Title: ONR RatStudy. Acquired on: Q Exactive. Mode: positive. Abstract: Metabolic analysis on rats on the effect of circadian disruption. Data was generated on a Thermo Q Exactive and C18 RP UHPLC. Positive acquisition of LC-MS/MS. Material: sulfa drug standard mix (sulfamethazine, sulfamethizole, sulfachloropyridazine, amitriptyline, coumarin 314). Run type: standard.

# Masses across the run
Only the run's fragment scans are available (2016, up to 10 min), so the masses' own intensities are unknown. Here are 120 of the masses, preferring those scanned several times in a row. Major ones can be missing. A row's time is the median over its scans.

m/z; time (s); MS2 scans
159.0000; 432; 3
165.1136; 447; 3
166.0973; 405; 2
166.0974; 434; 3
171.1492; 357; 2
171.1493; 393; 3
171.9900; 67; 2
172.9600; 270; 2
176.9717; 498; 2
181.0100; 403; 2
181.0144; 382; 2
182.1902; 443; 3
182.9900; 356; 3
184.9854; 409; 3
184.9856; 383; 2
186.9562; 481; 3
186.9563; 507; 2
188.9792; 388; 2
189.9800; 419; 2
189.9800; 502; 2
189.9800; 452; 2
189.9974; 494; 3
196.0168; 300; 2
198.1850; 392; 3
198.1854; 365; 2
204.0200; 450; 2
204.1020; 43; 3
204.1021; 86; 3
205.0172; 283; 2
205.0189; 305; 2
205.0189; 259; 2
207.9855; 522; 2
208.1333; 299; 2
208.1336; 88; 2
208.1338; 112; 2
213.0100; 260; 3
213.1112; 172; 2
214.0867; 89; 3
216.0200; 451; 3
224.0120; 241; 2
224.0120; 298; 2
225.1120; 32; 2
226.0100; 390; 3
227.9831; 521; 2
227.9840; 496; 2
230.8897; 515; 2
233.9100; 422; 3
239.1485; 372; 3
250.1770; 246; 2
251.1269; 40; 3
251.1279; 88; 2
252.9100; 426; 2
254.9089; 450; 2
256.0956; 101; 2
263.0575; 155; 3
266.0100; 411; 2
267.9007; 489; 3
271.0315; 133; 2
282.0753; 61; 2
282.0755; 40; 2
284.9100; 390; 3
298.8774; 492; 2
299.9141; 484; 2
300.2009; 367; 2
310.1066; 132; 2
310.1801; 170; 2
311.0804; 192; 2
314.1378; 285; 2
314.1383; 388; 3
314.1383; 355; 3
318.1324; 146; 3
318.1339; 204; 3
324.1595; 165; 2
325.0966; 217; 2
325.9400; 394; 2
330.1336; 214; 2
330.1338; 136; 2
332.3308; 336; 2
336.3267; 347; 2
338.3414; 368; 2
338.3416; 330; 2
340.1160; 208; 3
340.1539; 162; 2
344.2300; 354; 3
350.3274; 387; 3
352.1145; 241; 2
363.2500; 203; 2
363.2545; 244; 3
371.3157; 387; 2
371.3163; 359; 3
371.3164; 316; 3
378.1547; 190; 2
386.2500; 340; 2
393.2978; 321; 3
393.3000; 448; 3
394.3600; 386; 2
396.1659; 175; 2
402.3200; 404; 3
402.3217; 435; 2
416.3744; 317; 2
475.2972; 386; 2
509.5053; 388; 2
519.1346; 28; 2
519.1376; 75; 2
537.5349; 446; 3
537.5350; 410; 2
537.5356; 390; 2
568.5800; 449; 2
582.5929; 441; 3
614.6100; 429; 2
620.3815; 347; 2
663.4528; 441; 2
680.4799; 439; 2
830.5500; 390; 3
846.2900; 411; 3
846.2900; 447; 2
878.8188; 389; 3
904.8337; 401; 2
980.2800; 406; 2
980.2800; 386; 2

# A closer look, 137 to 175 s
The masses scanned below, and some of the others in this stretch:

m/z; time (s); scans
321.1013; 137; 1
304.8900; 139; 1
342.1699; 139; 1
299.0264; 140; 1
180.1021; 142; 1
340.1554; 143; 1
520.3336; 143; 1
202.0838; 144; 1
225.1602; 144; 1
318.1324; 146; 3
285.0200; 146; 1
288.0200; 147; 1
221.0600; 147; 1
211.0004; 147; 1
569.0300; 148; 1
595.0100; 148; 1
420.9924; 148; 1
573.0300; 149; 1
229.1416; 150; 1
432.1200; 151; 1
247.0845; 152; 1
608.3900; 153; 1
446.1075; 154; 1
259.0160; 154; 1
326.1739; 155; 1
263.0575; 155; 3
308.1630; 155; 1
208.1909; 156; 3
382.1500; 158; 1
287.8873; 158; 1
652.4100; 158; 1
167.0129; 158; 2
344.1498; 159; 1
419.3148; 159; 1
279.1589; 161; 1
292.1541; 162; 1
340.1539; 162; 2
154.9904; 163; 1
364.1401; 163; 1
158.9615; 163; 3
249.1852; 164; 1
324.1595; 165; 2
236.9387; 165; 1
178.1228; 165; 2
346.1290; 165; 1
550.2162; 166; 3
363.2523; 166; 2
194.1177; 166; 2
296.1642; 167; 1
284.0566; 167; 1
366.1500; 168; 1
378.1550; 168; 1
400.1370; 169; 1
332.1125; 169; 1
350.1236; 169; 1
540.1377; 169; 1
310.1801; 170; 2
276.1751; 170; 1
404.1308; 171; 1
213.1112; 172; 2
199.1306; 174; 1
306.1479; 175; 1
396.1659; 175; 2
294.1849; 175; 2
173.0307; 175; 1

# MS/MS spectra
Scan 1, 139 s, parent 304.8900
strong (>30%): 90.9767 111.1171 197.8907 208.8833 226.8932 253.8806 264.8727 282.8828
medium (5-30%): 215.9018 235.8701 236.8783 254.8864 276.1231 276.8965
Reads as inorganic or metal-containing ion. Estimated probability 0.80.

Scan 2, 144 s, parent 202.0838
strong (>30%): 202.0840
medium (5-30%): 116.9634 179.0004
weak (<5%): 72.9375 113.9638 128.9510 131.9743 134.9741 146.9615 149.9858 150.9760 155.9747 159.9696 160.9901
Ion formula C10H13NNaO2+; adduct and structure open. This ion alone may not settle the call.

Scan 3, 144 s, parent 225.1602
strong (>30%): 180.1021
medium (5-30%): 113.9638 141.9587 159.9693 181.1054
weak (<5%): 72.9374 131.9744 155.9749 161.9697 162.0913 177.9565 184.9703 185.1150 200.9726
Neutral losses: C2H7N to 180.1021. Likely formula C12H20N2O2 ([M+H]+, ion C12H21N2O2+). Estimated probability 0.84.
Chance of each structure for C12H20N2O2 [M+H]+:
- 2,5-bis[(dimethylamino)methyl]benzene-1,4-diol, CN(C)Cc1cc(O)c(CN(C)C)cc1O: 0.10
- not listed: 0.90

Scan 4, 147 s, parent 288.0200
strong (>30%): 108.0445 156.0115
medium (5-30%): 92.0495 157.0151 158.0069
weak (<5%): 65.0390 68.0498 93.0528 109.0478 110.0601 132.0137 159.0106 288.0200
[M+H]+ of C10H10ClN3O3S; best candidate, uncertain: Cc1onc(NS(=O)(=O)c2ccc(N)cc2)c1Cl. Estimated probability 0.67.
Chance of each structure for C10H10ClN3O3S [M+H]+:
- Cc1onc(NS(=O)(=O)c2ccc(N)cc2)c1Cl: 0.67
- not listed: 0.33

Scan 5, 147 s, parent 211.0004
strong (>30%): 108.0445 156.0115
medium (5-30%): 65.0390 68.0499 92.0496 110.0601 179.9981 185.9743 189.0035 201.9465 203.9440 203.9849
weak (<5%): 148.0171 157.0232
No confident formula. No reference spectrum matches.

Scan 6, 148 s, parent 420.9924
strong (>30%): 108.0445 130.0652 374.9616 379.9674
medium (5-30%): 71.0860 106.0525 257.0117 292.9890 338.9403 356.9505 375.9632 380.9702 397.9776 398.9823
Small ions: 130.0652 C9H8N+, 71.0860 C5H11+. No confident formula. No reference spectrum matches.

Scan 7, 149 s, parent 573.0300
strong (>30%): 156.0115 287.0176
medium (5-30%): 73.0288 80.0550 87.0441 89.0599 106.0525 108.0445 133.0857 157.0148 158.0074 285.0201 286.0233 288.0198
The ion at 287.0176 would be the monomer if this is a proton-bound dimer. Small ions: 89.0599 C4H9O2+, 87.0441 C4H7O2+, 73.0288 C3H5O2+. No confident formula. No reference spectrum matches.

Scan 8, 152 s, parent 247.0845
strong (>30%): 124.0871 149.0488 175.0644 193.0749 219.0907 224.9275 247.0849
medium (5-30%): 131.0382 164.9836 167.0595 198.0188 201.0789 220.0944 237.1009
Neutral losses: CO to 219.0907. Ranked ion formulas (unconfirmed): C10H16ClN2O3+ 0.25. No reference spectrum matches.

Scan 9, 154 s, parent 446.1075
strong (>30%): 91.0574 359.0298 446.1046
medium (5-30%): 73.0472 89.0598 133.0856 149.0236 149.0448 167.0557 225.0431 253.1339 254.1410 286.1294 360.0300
Small ions: 89.0598 C4H9O2+. No confident formula. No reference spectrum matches.

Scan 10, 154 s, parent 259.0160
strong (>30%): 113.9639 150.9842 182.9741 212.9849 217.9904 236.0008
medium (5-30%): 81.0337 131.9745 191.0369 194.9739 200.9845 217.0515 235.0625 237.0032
Reads as inorganic or metal-containing ion. Estimated probability 0.80.

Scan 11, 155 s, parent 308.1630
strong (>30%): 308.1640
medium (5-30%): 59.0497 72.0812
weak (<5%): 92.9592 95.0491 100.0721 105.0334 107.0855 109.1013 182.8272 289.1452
Best ion formula, uncertain: C20H22NO2+. A better scan would help confirm this. Estimated probability 0.72.

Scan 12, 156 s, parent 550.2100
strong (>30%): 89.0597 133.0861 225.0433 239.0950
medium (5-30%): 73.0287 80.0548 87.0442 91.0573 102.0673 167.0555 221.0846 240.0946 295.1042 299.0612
Reads as siloxane background ion. Estimated probability 0.95.

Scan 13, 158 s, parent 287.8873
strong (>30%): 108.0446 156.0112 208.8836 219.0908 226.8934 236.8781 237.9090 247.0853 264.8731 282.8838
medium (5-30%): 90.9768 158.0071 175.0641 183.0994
Reads as inorganic or metal-containing ion. A better scan would help confirm this. Estimated probability 0.68.

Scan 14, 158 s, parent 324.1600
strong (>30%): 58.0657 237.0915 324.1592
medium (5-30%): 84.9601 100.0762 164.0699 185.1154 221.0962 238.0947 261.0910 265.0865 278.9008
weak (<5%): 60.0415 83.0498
Best ion formula, uncertain: C20H22NO3+. Estimated probability 0.56.

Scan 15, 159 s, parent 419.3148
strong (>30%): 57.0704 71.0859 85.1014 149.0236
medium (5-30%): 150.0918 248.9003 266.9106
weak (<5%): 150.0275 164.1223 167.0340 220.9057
Likely formula C26H42O4 ([M+H]+, ion C26H43O4+). Estimated probability 0.97.

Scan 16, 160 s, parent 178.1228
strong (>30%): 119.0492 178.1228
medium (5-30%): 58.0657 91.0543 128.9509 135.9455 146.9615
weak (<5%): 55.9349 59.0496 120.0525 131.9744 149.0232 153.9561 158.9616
Neutral losses: C3H9N to 119.0492. [M]+ of C11H16NO; best candidate, uncertain: trimethyl(phenacyl)azanium, C[N+](C)(C)CC(=O)c1ccccc1. Estimated probability 0.61.
Chance of each structure for C11H16NO [M]+:
- trimethyl(phenacyl)azanium, C[N+](C)(C)CC(=O)c1ccccc1: 0.61
- not listed: 0.39

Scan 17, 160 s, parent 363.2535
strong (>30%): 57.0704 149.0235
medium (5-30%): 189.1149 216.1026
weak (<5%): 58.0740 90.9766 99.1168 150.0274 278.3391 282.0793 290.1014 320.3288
Best ion formula, uncertain: C22H35O4+. A better scan would help confirm this. Estimated probability 0.87.
Chance of each structure for C22H34O4 [M+H]+:
- Diisoheptyl phthalate, CC(C)CCCCOC(=O)c1ccccc1C(=O)OCCCCC(C)C: 0.22
- Diheptyl phthalate, CCCCCCCOC(=O)c1ccccc1C(=O)OCCCCCCC: 0.12
- bis(4-methylhexyl) benzene-1,2-dicarboxylate, CCC(C)CCCOC(=O)c1ccccc1C(=O)OCCCC(C)CC: 0.03
- not listed: 0.63

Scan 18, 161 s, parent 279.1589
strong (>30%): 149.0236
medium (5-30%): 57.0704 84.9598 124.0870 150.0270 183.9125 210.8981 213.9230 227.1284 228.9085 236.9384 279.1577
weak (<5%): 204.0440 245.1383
Ion formula C16H23O4+; adduct and structure open. A better scan would help confirm this. Estimated probability 0.93.

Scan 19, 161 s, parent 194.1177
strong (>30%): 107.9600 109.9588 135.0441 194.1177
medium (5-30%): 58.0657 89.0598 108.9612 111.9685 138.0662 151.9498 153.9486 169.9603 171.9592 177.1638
Neutral losses: C3H9N to 135.0441. Likely formula C11H15NO2 ([M+H]+, ion C11H16NO2+). Much of the strong signal is not assigned to this ion.

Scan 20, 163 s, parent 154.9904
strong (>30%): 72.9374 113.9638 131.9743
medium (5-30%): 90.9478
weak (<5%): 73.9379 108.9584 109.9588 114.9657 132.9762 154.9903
Reads as inorganic or metal-containing ion. Estimated probability 0.80.

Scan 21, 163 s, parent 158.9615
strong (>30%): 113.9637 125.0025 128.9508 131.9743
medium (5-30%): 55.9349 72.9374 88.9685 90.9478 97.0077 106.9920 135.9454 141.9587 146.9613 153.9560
Reads as salt cluster ion. Estimated probability 0.80.

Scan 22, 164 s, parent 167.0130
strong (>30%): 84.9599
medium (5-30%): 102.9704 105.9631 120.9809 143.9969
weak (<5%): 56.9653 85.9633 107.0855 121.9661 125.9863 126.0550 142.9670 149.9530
Probably not a sample metabolite as such: calcium adduct ion, CaC5H7N2O2+. Estimated probability 0.89.

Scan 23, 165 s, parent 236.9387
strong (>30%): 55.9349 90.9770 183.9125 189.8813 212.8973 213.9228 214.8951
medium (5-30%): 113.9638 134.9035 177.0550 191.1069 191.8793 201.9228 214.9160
Reads as inorganic or metal-containing ion. Estimated probability 0.80.

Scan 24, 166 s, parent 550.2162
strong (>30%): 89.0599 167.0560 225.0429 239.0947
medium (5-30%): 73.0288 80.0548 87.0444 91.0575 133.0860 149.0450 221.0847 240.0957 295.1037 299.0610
Small ions: 89.0599 C4H9O2+, 87.0444 C4H7O2+, 73.0288 C3H5O2+. No confident formula. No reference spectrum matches.

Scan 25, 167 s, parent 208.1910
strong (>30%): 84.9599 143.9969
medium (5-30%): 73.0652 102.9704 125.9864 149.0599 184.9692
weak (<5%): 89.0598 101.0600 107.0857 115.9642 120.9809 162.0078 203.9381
Best ion formula, uncertain: C10H26NO3+. This spectrum alone may not be enough to confirm it. Much of the strong signal is not assigned to this ion.

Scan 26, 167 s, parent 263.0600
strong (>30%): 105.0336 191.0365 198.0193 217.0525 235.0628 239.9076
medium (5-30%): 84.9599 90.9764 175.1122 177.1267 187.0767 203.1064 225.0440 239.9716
Probably not a sample metabolite as such: iron adduct ion, FeC9H19O5+. A better scan would help confirm this. Estimated probability 0.86.

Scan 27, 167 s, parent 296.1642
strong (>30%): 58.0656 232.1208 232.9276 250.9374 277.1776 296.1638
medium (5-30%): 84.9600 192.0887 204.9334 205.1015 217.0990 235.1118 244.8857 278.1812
Neutral losses: C3H9NO2 to 205.1015. Small ions: 58.0656 C3H8N+. No confident formula. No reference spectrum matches.

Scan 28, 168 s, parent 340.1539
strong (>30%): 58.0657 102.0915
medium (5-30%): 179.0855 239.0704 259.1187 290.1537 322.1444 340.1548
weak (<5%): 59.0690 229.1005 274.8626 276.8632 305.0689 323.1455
Neutral losses: H2O to 322.1444. Best ion formula, uncertain: C20H22NO4+. A better scan would help confirm this. Estimated probability 0.72.

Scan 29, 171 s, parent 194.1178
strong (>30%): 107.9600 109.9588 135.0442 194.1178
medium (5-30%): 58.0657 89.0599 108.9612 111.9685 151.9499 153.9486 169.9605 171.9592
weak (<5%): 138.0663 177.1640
Neutral losses: C3H9N to 135.0442. Likely formula C11H15NO2 ([M+H]+, ion C11H16NO2+). Much of the strong signal is not assigned to this ion.

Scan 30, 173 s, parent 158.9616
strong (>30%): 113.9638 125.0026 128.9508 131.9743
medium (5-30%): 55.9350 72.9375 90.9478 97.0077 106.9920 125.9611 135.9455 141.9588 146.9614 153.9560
Reads as salt cluster ion. Estimated probability 0.80.

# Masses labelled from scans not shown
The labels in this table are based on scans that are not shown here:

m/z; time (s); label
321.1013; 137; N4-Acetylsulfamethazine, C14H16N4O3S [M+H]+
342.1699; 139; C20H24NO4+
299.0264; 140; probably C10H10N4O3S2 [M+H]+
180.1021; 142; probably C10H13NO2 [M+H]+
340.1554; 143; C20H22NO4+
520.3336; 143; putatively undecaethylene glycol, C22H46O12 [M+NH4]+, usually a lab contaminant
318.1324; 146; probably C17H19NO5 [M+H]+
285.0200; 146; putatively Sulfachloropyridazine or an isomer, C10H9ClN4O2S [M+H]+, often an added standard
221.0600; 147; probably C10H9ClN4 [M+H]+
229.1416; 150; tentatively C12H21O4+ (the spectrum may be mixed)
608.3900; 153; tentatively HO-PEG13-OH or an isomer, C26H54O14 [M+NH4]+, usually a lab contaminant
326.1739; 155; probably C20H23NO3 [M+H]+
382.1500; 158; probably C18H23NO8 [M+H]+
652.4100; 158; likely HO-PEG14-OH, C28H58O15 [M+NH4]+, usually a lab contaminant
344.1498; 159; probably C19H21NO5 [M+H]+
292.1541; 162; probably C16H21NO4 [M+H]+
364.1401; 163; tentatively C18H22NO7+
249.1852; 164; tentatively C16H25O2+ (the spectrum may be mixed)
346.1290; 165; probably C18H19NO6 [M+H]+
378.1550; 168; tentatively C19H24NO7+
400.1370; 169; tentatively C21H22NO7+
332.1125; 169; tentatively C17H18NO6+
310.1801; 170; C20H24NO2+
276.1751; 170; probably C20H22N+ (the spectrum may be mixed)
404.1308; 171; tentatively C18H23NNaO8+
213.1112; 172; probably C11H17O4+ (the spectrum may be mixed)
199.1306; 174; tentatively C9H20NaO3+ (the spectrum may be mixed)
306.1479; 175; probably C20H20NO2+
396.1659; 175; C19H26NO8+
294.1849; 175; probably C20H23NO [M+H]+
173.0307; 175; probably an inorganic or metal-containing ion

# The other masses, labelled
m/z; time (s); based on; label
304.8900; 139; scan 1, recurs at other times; probably an inorganic or metal-containing ion (perhaps background, or a peak's tail)
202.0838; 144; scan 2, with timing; probably [M+Na]+ of the molecule that gives 180.1021 (C10H13NO2)
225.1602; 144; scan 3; probably C12H20N2O2 [M+H]+
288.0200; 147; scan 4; tentatively Cc1onc(NS(=O)(=O)c2ccc(N)cc2)c1Cl, C10H10ClN3O3S [M+H]+, often an added standard
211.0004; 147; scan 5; unlabelled
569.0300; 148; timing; probably [2M+H]+ of the molecule that gives 285.0200 (putatively Sulfachloropyridazine or an isomer), often an added standard
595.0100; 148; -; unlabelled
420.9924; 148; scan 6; unlabelled
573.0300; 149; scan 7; unlabelled
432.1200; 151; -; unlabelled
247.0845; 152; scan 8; unlabelled
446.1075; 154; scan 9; unlabelled
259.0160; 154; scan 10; probably an inorganic or metal-containing ion
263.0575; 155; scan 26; probably an iron adduct ion
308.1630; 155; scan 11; tentatively C20H22NO2+
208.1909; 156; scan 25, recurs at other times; tentatively C10H26NO3+ (the spectrum may be mixed) (perhaps background, or a peak's tail)
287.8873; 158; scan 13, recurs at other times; probably an inorganic or metal-containing ion (perhaps background, or a peak's tail)
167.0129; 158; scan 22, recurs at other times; probably a calcium adduct ion (perhaps background, or a peak's tail)
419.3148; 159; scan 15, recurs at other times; probably C26H42O4 [M+H]+ (perhaps background, or a peak's tail)
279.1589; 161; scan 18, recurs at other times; probably C16H23O4+ (perhaps background, or a peak's tail)
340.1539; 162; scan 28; tentatively C20H22NO4+
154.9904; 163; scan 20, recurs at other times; probably an inorganic or metal-containing ion (perhaps background, or a peak's tail)
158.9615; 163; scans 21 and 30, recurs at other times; probably a salt cluster ion (perhaps background, or a peak's tail)
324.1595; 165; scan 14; tentatively C20H22NO3+
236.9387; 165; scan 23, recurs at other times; probably an inorganic or metal-containing ion (perhaps background, or a peak's tail)
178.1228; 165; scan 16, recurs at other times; tentatively trimethyl(phenacyl)azanium, C11H16NO [M]+ (perhaps background, or a peak's tail)
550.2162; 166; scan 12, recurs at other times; probably a siloxane background ion (perhaps background, or a peak's tail)
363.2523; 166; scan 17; tentatively C22H35O4+
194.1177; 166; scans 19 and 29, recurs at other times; probably C11H15NO2 [M+H]+ (the spectrum may be mixed) (perhaps background, or a peak's tail)
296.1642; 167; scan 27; unlabelled
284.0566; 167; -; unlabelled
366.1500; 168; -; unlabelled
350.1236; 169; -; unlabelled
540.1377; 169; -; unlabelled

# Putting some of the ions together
- At 142 s, 2 masses probably come from one molecule, C10H13NO2: 180.1021 [M+H]+ and 202.0838 [M+Na]+.
- At 146 s, 2 masses probably come from one molecule, putatively Sulfachloropyridazine or an isomer (C10H9ClN4O2S), often an added standard: 285.0200 [M+H]+ and 569.0300 [2M+H]+.